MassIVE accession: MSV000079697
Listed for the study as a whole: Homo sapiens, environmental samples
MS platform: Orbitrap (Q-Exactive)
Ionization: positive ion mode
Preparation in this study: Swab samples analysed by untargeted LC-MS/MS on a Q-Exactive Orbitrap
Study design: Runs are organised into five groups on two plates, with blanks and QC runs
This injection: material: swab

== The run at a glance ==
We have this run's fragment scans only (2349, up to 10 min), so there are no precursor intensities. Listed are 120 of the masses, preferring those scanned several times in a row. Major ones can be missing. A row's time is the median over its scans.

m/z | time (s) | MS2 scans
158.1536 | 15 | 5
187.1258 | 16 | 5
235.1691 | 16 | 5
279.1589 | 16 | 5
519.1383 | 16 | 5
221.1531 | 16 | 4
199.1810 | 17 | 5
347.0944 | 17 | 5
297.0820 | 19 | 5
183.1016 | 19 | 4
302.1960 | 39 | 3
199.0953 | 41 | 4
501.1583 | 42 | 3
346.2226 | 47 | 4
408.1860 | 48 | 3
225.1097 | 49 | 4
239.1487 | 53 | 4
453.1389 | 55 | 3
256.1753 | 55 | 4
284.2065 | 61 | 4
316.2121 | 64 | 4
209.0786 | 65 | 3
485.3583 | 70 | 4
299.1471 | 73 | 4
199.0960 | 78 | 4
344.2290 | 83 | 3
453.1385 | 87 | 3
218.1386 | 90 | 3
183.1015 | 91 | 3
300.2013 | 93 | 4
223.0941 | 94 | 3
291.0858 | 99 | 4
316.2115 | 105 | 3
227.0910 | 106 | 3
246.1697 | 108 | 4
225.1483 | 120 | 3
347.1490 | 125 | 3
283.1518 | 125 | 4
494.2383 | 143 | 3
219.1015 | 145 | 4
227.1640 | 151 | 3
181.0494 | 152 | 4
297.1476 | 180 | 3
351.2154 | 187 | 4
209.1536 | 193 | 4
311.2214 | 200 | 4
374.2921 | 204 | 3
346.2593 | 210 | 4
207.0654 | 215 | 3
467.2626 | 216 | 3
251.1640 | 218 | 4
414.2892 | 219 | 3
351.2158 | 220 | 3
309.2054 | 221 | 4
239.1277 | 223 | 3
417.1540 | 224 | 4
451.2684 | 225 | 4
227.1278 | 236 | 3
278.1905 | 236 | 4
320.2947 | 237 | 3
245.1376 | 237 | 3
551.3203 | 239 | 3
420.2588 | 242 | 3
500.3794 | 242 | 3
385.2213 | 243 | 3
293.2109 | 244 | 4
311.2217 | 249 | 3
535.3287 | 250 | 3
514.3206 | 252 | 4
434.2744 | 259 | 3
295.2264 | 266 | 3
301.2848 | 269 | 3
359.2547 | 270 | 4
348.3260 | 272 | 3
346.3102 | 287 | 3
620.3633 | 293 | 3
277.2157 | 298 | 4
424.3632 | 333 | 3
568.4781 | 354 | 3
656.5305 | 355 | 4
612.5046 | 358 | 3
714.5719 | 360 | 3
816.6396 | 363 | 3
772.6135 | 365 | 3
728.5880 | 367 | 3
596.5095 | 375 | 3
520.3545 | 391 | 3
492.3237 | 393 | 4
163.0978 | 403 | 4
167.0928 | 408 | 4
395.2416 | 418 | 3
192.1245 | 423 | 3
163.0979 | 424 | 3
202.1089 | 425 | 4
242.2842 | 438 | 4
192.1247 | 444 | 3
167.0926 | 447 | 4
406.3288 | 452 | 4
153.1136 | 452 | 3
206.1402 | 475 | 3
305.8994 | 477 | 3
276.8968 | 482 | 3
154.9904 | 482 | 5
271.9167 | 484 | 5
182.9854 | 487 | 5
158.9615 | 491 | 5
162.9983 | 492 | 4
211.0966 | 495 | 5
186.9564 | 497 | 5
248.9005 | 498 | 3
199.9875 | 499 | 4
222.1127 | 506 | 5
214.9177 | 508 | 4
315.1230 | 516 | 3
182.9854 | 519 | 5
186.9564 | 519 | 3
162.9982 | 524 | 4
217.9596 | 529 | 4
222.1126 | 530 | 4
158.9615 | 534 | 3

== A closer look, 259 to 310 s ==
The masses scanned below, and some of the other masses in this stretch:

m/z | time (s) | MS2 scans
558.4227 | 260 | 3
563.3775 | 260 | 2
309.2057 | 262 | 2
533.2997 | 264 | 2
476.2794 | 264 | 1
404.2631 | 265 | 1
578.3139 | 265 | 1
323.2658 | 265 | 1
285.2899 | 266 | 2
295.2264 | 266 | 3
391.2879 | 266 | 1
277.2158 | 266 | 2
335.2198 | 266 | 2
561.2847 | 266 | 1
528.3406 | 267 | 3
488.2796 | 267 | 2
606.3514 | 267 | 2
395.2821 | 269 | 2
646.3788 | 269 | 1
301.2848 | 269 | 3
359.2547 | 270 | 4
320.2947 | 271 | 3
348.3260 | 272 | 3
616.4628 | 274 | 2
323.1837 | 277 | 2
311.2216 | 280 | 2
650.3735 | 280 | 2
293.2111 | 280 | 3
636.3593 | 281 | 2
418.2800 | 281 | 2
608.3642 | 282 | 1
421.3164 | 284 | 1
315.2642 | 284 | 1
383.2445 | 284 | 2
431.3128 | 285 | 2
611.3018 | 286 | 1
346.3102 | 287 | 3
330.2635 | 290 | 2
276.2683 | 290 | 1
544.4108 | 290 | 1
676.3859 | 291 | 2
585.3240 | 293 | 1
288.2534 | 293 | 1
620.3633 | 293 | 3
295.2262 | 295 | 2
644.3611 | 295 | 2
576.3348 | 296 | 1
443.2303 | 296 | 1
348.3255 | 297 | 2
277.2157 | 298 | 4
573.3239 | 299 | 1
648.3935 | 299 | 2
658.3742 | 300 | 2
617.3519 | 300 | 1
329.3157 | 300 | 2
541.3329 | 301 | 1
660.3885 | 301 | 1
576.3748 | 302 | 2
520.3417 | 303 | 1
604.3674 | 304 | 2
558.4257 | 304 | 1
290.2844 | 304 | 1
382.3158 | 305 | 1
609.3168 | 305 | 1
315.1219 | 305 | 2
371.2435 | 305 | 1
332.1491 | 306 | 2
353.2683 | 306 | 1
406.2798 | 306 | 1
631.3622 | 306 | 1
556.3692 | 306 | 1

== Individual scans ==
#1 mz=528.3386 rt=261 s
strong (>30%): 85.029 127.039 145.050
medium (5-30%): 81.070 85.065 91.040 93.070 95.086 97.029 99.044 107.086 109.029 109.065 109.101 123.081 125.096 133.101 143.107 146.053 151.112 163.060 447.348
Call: C24H50NO11+; most likely C24H46O11 as [M+NH4]+. No structure assigned.
Possible structures for C24H46O11 [M+NH4]+ (probability): CCCCCCCCCCCCOC1OC(COC2OC(CO)C(O)C(O)C2O)C(O)C(O)C1O: 0.06; CCCCCCCCCCCCOC1OC(CO)C(OC2OC(CO)C(O)C(O)C2O)C(O)C1O: 0.04; none of these: 0.90
Peaks: 163.060 = C6H11O5+; 151.112 = C10H15O+; 145.050 = C6H9O4+; 143.107 = C8H15O2+; 127.039 = C6H7O3+; 125.096 = C8H13O+; 123.081 = C8H11O+; 109.101 = C8H13+; 109.065 = C7H9O+; 109.029 = C6H5O2+; 107.086 = C8H11+; 99.044 = C5H7O2+; 97.029 = C5H5O2+; 95.086 = C7H11+; 93.070 = C7H9+; 91.040 = C3H7O3+; 85.065 = C5H9O+; 85.029 = C4H5O2+; 81.070 = C6H9+

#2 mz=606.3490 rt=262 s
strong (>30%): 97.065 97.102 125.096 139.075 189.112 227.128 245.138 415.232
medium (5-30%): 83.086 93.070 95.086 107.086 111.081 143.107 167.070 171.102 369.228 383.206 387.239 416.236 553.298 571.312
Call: Ion formula probably C29H52NO12+.
Peaks: 571.312 = C29H47O11+ (loss of H2O + NH3); 415.232 = C21H35O8+ (loss of C8H17NO4); 387.239 = C20H35O7+; 383.206 = C20H31O7+; 369.228 = C20H33O6+; 245.138 = C12H21O5+; 227.128 = C12H19O4+; 189.112 = C9H17O4+; 171.102 = C9H15O3+; 167.070 = C9H11O3+; 143.107 = C8H15O2+; 139.075 = C8H11O2+; 125.096 = C8H13O+; 111.081 = C7H11O+; 107.086 = C8H11+; 97.102 = C7H13+; 97.065 = C6H9O+; 95.086 = C7H11+; 93.070 = C7H9+; 83.086 = C6H11+

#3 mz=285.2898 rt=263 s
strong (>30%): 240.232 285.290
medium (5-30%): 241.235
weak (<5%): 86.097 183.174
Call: Likely N-[3-(Dimethylamino)propyl]dodecanamide, CCCCCCCCCCCC(=O)NCCCN(C)C or a close isomer (C17H36N2O, [M+H]+).
Peaks: 285.290 = C17H37N2O+ precursor; 240.232 = C15H30NO+ (loss of C2H7N)

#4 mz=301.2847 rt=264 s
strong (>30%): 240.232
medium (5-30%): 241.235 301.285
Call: Likely lauramidopropyl dimethylamine oxide, CCCCCCCCCCCC(=O)NCCC[N+](C)(C)[O-] or a close isomer (C17H36N2O2, [M+H]+).
Peaks: 301.285 = C17H37N2O2+ precursor; 240.232 = C15H30NO+ (loss of C2H7NO)

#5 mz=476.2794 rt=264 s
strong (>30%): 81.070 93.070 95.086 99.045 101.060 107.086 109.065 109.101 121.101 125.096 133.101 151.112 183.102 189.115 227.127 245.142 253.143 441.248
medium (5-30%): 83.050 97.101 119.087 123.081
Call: Ranked ion formulas (unconfirmed): C30H38NO4+, score 0.88. The first would be C30H37NO4 as [M+H]+. Assuming C30H38NO4+: assigned ions: 253.143 C14H21O4+, 227.127 C12H19O4+, 183.102 C10H15O3+, 151.112 C10H15O+, 125.096 C8H13O+, 123.081 C8H11O+, 121.101 C9H13+, 109.101 C8H13+, 109.065 C7H9O+, 107.086 C8H11+, 101.060 C5H9O2+, 99.045 C5H7O2+, 97.101 C7H13+, 95.086 C7H11+, 93.070 C7H9+, 83.050 C5H7O+, 81.070 C6H9+.

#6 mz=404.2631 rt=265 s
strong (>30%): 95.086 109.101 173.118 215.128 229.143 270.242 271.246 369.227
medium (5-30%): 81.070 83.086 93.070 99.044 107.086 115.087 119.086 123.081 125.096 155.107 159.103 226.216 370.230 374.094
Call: Ion formula probably C20H38NO7+.
Peaks: 369.227 = C20H33O6+ (loss of H2O + NH3); 270.242 = C16H32NO2+ (loss of C4H6O5); 229.143 = C12H21O4+ (loss of C8H17NO3); 226.216 = C14H28NO+ (loss of C6H10O6); 215.128 = C11H19O4+ (loss of C9H19NO3); 173.118 = C9H17O3+; 159.103 = C11H13N+•; 155.107 = C9H15O2+; 125.096 = C8H13O+; 123.081 = C8H11O+; 119.086 = C9H11+; 109.101 = C8H13+; 107.086 = C8H11+; 99.044 = C5H7O2+; 95.086 = C7H11+; 93.070 = C7H9+; 83.086 = C6H11+; 81.070 = C6H9+

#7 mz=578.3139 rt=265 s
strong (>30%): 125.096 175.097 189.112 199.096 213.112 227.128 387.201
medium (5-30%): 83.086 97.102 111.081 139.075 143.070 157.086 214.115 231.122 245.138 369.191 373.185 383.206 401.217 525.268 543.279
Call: Ion formula probably C27H48NO12+.
Peaks: 543.279 = C27H43O11+ (loss of H2O + NH3); 525.268 = C27H41O10+ (loss of 2 H2O + NH3); 401.217 = C20H33O8+ (loss of C7H15NO4); 387.201 = C19H31O8+ (loss of C8H17NO4); 383.206 = C20H31O7+ (loss of C7H17NO5); 373.185 = C18H29O8+; 369.191 = C19H29O7+; 245.138 = C12H21O5+; 231.122 = C11H19O5+; 227.128 = C12H19O4+; 213.112 = C11H17O4+; 199.096 = C10H15O4+; 189.112 = C9H17O4+; 175.097 = C8H15O4+; 157.086 = C8H13O3+; 143.070 = C7H11O3+; 139.075 = C8H11O2+; 125.096 = C8H13O+; 111.081 = C7H11O+; 97.102 = C7H13+; 83.086 = C6H11+

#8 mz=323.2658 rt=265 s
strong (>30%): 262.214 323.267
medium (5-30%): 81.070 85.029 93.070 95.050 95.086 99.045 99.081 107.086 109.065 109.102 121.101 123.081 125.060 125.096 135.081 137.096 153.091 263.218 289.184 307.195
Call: Elutes with scan 4, and together they fit one molecule, C17H36N2O2, as [M+H]+ there and [M+Na]+ here. [M+Na]+ of C17H36N2O2; a weak lead is lauramidopropyl dimethylamine oxide, CCCCCCCCCCCC(=O)NCCC[N+](C)(C)[O-] or something close to it. Another ion of the same compound would help confirm this.
Peaks: 323.267 = C17H36N2NaO2+ precursor; 262.214 = C15H29NNaO+ (loss of C2H7NO); 153.091 = C9H13O2+; 137.096 = C9H13O+; 135.081 = C9H11O+; 125.096 = C8H13O+; 125.060 = C7H9O2+; 123.081 = C8H11O+; 121.101 = C9H13+; 109.102 = C8H13+; 109.065 = C7H9O+; 107.086 = C8H11+; 99.081 = C6H11O+; 99.045 = C5H7O2+; 95.086 = C7H11+; 95.050 = C6H7O+; 93.070 = C7H9+; 85.029 = C4H5O2+; 81.070 = C6H9+

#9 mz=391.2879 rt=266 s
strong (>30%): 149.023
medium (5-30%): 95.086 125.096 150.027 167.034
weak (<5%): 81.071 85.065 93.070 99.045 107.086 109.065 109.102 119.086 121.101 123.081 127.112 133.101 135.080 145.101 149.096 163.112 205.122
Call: Low-mass fragments fit 125.096 C8H13O+, 95.086 C7H11+. Ranked ion formulas (unconfirmed): C21H43O4S+, score 0.22.

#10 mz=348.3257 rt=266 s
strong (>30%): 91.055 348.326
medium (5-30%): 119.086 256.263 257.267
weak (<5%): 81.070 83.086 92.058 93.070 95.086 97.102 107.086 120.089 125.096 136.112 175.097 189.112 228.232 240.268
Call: C23H42NO+; most likely C23H42NO as [M]+. No structure assigned.
Peaks: 348.326 = C23H42NO+ precursor; 256.263 = C16H34NO+ (loss of C7H8); 125.096 = C8H13O+; 119.086 = C9H11+; 91.055 = C7H7+

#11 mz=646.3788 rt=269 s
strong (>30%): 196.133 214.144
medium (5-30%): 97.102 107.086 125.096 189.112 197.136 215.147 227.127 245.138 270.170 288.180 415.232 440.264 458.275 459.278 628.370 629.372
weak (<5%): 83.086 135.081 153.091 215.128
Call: The ion is C32H56NO12+. Likely class: Glycerolipids.
Peaks: 628.370 = C32H54NO11+ (loss of H2O); 458.275 = C23H40NO8+ (loss of C9H16O4); 440.264 = C23H38NO7+; 415.232 = C21H35O8+; 288.180 = C14H26NO5+; 270.170 = C14H24NO4+; 245.138 = C12H21O5+; 227.127 = C12H19O4+; 215.128 = C11H19O4+; 214.144 = C11H20NO3+; 196.133 = C11H18NO2+; 189.112 = C9H17O4+; 153.091 = C9H13O2+; 135.081 = C9H11O+; 125.096 = C8H13O+; 107.086 = C8H11+; 97.102 = C7H13+; 83.086 = C6H11+

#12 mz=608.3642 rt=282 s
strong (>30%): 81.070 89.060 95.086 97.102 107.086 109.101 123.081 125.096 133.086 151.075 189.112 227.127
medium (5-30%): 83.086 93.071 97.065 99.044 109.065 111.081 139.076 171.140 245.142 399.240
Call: The ion is C29H54NO12+.
Peaks: 245.142 = C15H19NO2+•; 227.127 = C12H19O4+; 189.112 = C9H17O4+; 151.075 = C9H11O2+; 139.076 = C8H11O2+; 125.096 = C8H13O+; 123.081 = C8H11O+; 111.081 = C7H11O+; 109.101 = C8H13+; 109.065 = C7H9O+; 107.086 = C8H11+; 99.044 = C5H7O2+; 97.102 = C7H13+; 97.065 = C6H9O+; 95.086 = C7H11+; 93.071 = C7H9+; 89.060 = C4H9O2+; 83.086 = C6H11+; 81.070 = C6H9+

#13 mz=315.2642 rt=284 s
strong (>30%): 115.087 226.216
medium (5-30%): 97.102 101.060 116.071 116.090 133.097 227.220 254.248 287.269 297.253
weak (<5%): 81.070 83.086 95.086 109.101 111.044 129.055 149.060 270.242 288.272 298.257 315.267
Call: C17H35N2O3+; most likely C17H34N2O3 as [M+H]+. No structure assigned.
Peaks: 315.267 = C17H35N2O3+ precursor; 297.253 = C17H33N2O2+ (loss of H2O); 287.269 = C16H35N2O2+ (loss of CO); 270.242 = C16H32NO2+ (loss of CH3NO); 254.248 = C16H32NO+ (loss of CH3NO2); 226.216 = C14H28NO+ (loss of C3H7NO2); 149.060 = C9H9O2+; 116.071 = C5H10NO2+ (loss of C12H25NO); 115.087 = C5H11N2O+; 101.060 = C5H9O2+; 97.102 = C7H13+; 95.086 = C7H11+; 83.086 = C6H11+

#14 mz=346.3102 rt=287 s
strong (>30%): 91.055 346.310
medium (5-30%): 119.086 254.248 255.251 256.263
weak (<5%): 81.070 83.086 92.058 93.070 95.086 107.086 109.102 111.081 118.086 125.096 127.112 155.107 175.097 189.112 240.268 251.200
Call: The ion is C23H40NO+.
Peaks: 346.310 = C23H40NO+ precursor; 256.263 = C16H34NO+ (loss of C7H6); 254.248 = C16H32NO+ (loss of C7H8); 240.268 = C16H34N+ (loss of C7H6O); 127.112 = C8H15O+; 125.096 = C8H13O+; 119.086 = C9H11+; 95.086 = C7H11+; 91.055 = C7H7+; 83.086 = C6H11+

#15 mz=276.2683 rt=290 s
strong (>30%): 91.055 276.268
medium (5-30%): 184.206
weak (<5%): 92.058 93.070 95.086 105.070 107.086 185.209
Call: The ion is C19H34N+.
Peaks: 276.268 = C19H34N+ precursor; 184.206 = C12H26N+ (loss of C7H8); 91.055 = C7H7+ (loss of C12H27N)

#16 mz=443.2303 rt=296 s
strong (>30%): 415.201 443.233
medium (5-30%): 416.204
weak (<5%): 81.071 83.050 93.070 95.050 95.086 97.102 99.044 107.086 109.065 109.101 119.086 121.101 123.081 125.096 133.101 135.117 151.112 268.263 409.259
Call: Low-mass fragments fit 125.096 C8H13O+, 121.101 C9H13+, 119.086 C9H11+, 109.101 C8H13+, 109.065 C7H9O+, 107.086 C8H11+, 99.044 C5H7O2+, 97.102 C7H13+, 95.086 C7H11+, 93.070 C7H9+, 81.071 C6H9+.

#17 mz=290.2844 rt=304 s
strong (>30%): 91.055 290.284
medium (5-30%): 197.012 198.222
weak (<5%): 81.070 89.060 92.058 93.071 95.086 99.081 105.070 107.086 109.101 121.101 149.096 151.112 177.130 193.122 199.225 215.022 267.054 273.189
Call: The ion is C20H36N+.
Peaks: 290.284 = C20H36N+ precursor; 198.222 = C13H28N+ (loss of C7H8); 121.101 = C9H13+ (loss of C11H23N); 109.101 = C8H13+ (loss of C12H23N); 107.086 = C8H11+ (loss of C12H25N); 105.070 = C8H9+ (loss of C12H27N); 95.086 = C7H11+ (loss of C13H25N); 93.071 = C7H9+ (loss of C13H27N); 91.055 = C7H7+ (loss of C13H29N); 81.070 = C6H9+

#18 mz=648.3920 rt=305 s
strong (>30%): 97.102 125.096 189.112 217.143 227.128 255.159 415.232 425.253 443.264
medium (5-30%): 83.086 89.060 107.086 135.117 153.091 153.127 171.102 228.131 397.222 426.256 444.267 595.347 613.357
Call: Ion formula probably C32H58NO12+.
Peaks: 613.357 = C32H53O11+ (loss of H2O + NH3); 595.347 = C32H51O10+ (loss of 2 H2O + NH3); 443.264 = C23H39O8+; 425.253 = C23H37O7+; 415.232 = C21H35O8+; 397.222 = C21H33O7+; 255.159 = C14H23O4+; 227.128 = C12H19O4+; 217.143 = C11H21O4+; 189.112 = C9H17O4+; 171.102 = C9H15O3+; 153.127 = C10H17O+; 153.091 = C9H13O2+; 135.117 = C10H15+; 125.096 = C8H13O+; 107.086 = C8H11+; 97.102 = C7H13+; 89.060 = C4H9O2+; 83.086 = C6H11+

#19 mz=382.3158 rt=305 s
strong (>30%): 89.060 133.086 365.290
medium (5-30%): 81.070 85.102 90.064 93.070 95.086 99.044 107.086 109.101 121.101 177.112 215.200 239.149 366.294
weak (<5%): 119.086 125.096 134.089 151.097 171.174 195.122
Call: [M+NH4]+ of C19H40O6; a weak lead is 3,6,9,12,15-Pentaoxatetracosan-1-ol, CCCCCCCCCOCCOCCOCCOCCOCCO or something close to it.
Possible structures for C19H40O6 [M+NH4]+ (probability): 3,6,9,12,15-Pentaoxatetracosan-1-ol, CCCCCCCCCOCCOCCOCCOCCOCCO: 0.32; none of these: 0.68
Peaks: 365.290 = C19H41O6+ (loss of NH3); 239.149 = C10H23O6+ (loss of C9H21N); 195.122 = C8H19O5+ (loss of C11H25NO); 177.112 = C8H17O4+; 171.174 = C11H23O+; 151.097 = C6H15O4+; 125.096 = C8H13O+; 121.101 = C9H13+; 119.086 = C9H11+; 109.101 = C8H13+; 107.086 = C8H11+; 99.044 = C5H7O2+; 95.086 = C7H11+; 93.070 = C7H9+; 89.060 = C4H9O2+; 85.102 = C6H13+; 81.070 = C6H9+

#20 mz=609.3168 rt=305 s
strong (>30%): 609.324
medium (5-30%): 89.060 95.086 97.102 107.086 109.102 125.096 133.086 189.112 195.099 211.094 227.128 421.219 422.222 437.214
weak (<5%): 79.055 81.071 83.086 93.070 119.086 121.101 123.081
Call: Low-mass fragments fit 125.096 C8H13O+, 123.081 C8H11O+, 121.101 C9H13+, 119.086 C9H11+, 109.102 C8H13+, 107.086 C8H11+, 97.102 C7H13+, 95.086 C7H11+, 93.070 C7H9+, 89.060 C4H9O2+, 83.086 C6H11+, 81.071 C6H9+, 79.055 C6H7+. Often a marker: 89.060 (polyethylene glycol unit); isomers are possible. Ranked ion formulas (unconfirmed): C30H51NaO9P+, score 0.30.

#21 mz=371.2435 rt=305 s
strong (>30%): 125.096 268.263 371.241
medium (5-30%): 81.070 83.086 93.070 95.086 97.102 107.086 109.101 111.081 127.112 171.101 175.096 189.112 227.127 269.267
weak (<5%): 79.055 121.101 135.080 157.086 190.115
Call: C20H35O6+; most likely C20H34O6 as [M+H]+. No structure assigned.
Peaks: 371.241 = C20H35O6+ precursor; 227.127 = C12H19O4+ (loss of C8H16O2); 189.112 = C9H17O4+ (loss of C11H18O2); 175.096 = C8H15O4+ (loss of C12H20O2); 171.101 = C9H15O3+; 157.086 = C8H13O3+; 127.112 = C8H15O+; 125.096 = C8H13O+; 111.081 = C7H11O+; 109.101 = C8H13+; 107.086 = C8H11+; 97.102 = C7H13+; 95.086 = C7H11+; 93.070 = C7H9+; 83.086 = C6H11+; 81.070 = C6H9+

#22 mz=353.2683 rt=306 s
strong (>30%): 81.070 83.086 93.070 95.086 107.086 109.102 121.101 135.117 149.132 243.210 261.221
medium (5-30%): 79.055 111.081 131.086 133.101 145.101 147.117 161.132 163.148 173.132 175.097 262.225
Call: A weak lead: MG 18:3, C21H36O4, [M+H]+.
Peaks: 261.221 = C18H29O+ (loss of C3H8O3); 243.210 = C18H27+; 175.097 = C8H15O4+ (loss of C13H22); 173.132 = C13H17+; 163.148 = C12H19+ (loss of C9H18O4); 161.132 = C12H17+ (loss of C9H20O4); 149.132 = C11H17+; 147.117 = C11H15+; 145.101 = C11H13+; 135.117 = C10H15+; 131.086 = C10H11+; 121.101 = C9H13+; 111.081 = C7H11O+; 109.102 = C8H13+; 107.086 = C8H11+; 95.086 = C7H11+; 93.070 = C7H9+; 83.086 = C6H11+; 81.070 = C6H9+; 79.055 = C6H7+

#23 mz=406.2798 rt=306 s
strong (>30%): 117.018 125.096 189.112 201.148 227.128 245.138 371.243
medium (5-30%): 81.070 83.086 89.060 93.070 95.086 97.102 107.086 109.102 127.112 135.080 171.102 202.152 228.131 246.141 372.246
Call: Ion formula probably C20H40NO7+.
Peaks: 371.243 = C20H35O6+ (loss of H2O + NH3); 245.138 = C12H21O5+ (loss of C8H19NO2); 201.148 = C11H21O3+; 189.112 = C9H17O4+; 171.102 = C9H15O3+; 135.080 = C9H11O+; 127.112 = C8H15O+; 125.096 = C8H13O+; 117.018 = C4H5O4+; 109.102 = C8H13+; 107.086 = C8H11+; 97.102 = C7H13+; 95.086 = C7H11+; 93.070 = C7H9+; 89.060 = C4H9O2+; 83.086 = C6H11+; 81.070 = C6H9+

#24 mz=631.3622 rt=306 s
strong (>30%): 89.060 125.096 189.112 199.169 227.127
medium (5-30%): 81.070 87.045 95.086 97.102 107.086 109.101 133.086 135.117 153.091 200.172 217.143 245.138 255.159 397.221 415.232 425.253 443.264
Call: Low-mass fragments fit 135.117 C10H15+, 125.096 C8H13O+, 109.101 C8H13+, 107.086 C8H11+, 97.102 C7H13+, 95.086 C7H11+, 89.060 C4H9O2+, 87.045 C4H7O2+, 81.070 C6H9+. Often a marker: 89.060 (polyethylene glycol unit); isomers are possible.

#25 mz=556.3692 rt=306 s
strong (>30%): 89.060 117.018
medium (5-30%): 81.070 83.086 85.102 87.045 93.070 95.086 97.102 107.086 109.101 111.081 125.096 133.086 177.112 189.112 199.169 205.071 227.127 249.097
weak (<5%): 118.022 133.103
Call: Ion formula probably C26H54NO11+. The call may need more than this one scan.
Possible structures for C26H50O11 [M+NH4]+ (probability): CCCCCCCCCC(=O)OCCOCCOCCOCCOCCOCCOCCOCC(=O)O: 0.33; none of these: 0.67
Peaks: 249.097 = C10H17O7+; 227.127 = C12H19O4+; 205.071 = C8H13O6+; 199.169 = C12H23O2+; 189.112 = C9H17O4+; 177.112 = C8H17O4+; 125.096 = C8H13O+; 117.018 = C4H5O4+; 111.081 = C7H11O+; 109.101 = C8H13+; 107.086 = C8H11+; 97.102 = C7H13+; 95.086 = C7H11+; 93.070 = C7H9+; 89.060 = C4H9O2+; 87.045 = C4H7O2+; 85.102 = C6H13+; 83.086 = C6H11+; 81.070 = C6H9+

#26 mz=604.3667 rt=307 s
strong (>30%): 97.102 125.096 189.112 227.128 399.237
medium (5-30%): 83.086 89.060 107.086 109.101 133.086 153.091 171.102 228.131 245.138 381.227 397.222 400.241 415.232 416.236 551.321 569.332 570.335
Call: Ion formula probably C30H54NO11+.
Peaks: 569.332 = C30H49O10+ (loss of H2O + NH3); 551.321 = C30H47O9+ (loss of 2 H2O + NH3); 415.232 = C21H35O8+ (loss of C9H19NO3); 399.237 = C21H35O7+; 397.222 = C21H33O7+; 381.227 = C21H33O6+; 245.138 = C12H21O5+; 227.128 = C12H19O4+; 189.112 = C9H17O4+; 171.102 = C9H15O3+; 153.091 = C9H13O2+; 125.096 = C8H13O+; 109.101 = C8H13+; 107.086 = C8H11+; 97.102 = C7H13+; 89.060 = C4H9O2+; 83.086 = C6H11+

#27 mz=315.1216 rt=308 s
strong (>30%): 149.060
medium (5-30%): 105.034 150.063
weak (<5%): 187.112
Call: Likely Diethylene glycol dibenzoate, O=C(OCCOCCOC(=O)c1ccccc1)c1ccccc1 or a close isomer (C18H18O5, [M+H]+).
Possible structures for C18H18O5 [M+H]+ (probability): Diethylene glycol dibenzoate, O=C(OCCOCCOC(=O)c1ccccc1)c1ccccc1: 0.42; none of these: 0.58
Peaks: 149.060 = C9H9O2+ (loss of C9H10O3); 105.034 = C7H5O+

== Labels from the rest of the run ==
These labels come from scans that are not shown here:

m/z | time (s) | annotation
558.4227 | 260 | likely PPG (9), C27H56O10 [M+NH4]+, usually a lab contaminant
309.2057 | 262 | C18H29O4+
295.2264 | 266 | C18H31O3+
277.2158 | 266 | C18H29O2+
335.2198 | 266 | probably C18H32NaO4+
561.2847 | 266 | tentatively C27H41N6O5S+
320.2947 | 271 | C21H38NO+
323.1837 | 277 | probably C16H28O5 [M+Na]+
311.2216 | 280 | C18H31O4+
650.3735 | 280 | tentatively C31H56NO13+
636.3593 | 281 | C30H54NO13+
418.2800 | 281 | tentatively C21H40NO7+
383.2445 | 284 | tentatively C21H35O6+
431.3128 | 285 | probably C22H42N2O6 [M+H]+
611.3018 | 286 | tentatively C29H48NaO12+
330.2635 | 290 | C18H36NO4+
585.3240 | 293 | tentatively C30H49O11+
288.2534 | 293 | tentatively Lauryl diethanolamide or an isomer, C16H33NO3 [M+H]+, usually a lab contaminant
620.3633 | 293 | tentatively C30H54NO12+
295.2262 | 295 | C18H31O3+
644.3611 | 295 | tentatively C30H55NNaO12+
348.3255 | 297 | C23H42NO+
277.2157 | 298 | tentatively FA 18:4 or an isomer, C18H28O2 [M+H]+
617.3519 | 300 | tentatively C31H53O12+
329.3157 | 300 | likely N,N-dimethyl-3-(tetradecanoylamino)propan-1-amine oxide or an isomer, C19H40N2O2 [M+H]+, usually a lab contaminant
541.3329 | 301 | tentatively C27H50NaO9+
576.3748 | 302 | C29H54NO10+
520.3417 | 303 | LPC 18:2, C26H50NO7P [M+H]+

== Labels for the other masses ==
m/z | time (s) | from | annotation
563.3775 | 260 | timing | probably [M+Na]+ of the molecule that gives 558.4227 (likely PPG (9)), usually a lab contaminant
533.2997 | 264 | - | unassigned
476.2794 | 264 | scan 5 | unassigned
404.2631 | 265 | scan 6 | tentatively C20H38NO7+
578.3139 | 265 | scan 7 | tentatively C27H48NO12+
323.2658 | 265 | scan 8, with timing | probably [M+Na]+ of the molecule that gives 301.2848 (likely lauramidopropyl dimethylamine oxide or an isomer), usually a lab contaminant
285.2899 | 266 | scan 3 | likely N-[3-(Dimethylamino)propyl]dodecanamide or an isomer, C17H36N2O [M+H]+, usually a lab contaminant
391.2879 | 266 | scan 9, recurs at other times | unassigned (perhaps background, or a peak's tail)
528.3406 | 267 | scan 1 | probably C24H46O11 [M+NH4]+
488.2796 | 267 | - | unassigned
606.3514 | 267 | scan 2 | tentatively C29H52NO12+
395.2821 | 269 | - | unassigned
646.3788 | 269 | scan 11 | C32H56NO12+
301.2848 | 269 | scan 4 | likely lauramidopropyl dimethylamine oxide or an isomer, C17H36N2O2 [M+H]+, usually a lab contaminant
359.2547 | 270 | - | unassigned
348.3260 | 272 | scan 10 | probably C23H42NO [M]+
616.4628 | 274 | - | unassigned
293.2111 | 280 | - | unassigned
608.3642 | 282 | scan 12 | C29H54NO12+
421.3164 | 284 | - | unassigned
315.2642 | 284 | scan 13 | probably C17H34N2O3 [M+H]+
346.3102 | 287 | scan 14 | C23H40NO+
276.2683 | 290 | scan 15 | C19H34N+
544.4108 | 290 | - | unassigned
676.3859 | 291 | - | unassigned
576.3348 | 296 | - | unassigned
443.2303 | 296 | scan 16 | unassigned
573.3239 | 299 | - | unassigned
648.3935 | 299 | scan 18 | tentatively C32H58NO12+
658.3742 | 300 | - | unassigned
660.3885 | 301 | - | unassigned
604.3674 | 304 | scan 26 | tentatively C30H54NO11+
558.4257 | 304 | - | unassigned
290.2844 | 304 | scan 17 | C20H36N+
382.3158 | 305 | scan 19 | tentatively 3,6,9,12,15-Pentaoxatetracosan-1-ol or an isomer, C19H40O6 [M+NH4]+, usually a lab contaminant
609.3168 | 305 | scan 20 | unassigned
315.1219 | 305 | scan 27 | likely Diethylene glycol dibenzoate or an isomer, C18H18O5 [M+H]+, usually a lab contaminant
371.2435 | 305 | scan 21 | probably C20H34O6 [M+H]+
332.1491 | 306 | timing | probably [M+NH4]+ of the molecule that gives 315.1219 (likely Diethylene glycol dibenzoate or an isomer), usually a lab contaminant
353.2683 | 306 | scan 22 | tentatively MG 18:3, C21H36O4 [M+H]+
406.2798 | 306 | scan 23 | tentatively C20H40NO7+
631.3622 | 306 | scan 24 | unassigned
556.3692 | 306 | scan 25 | tentatively C26H54NO11+

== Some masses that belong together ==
- At 260 s, 2 masses probably come from one molecule, likely PPG (9) (C27H56O10), usually a lab contaminant: 558.4227 [M+NH4]+ and 563.3775 [M+Na]+.
- At 269 s, 2 masses probably come from one molecule, likely lauramidopropyl dimethylamine oxide or an isomer (C17H36N2O2), usually a lab contaminant: 301.2848 [M+H]+ and 323.2658 [M+Na]+.
- At 305 s, 2 masses probably come from one molecule, likely Diethylene glycol dibenzoate or an isomer (C18H18O5), usually a lab contaminant: 315.1219 [M+H]+ and 332.1491 [M+NH4]+.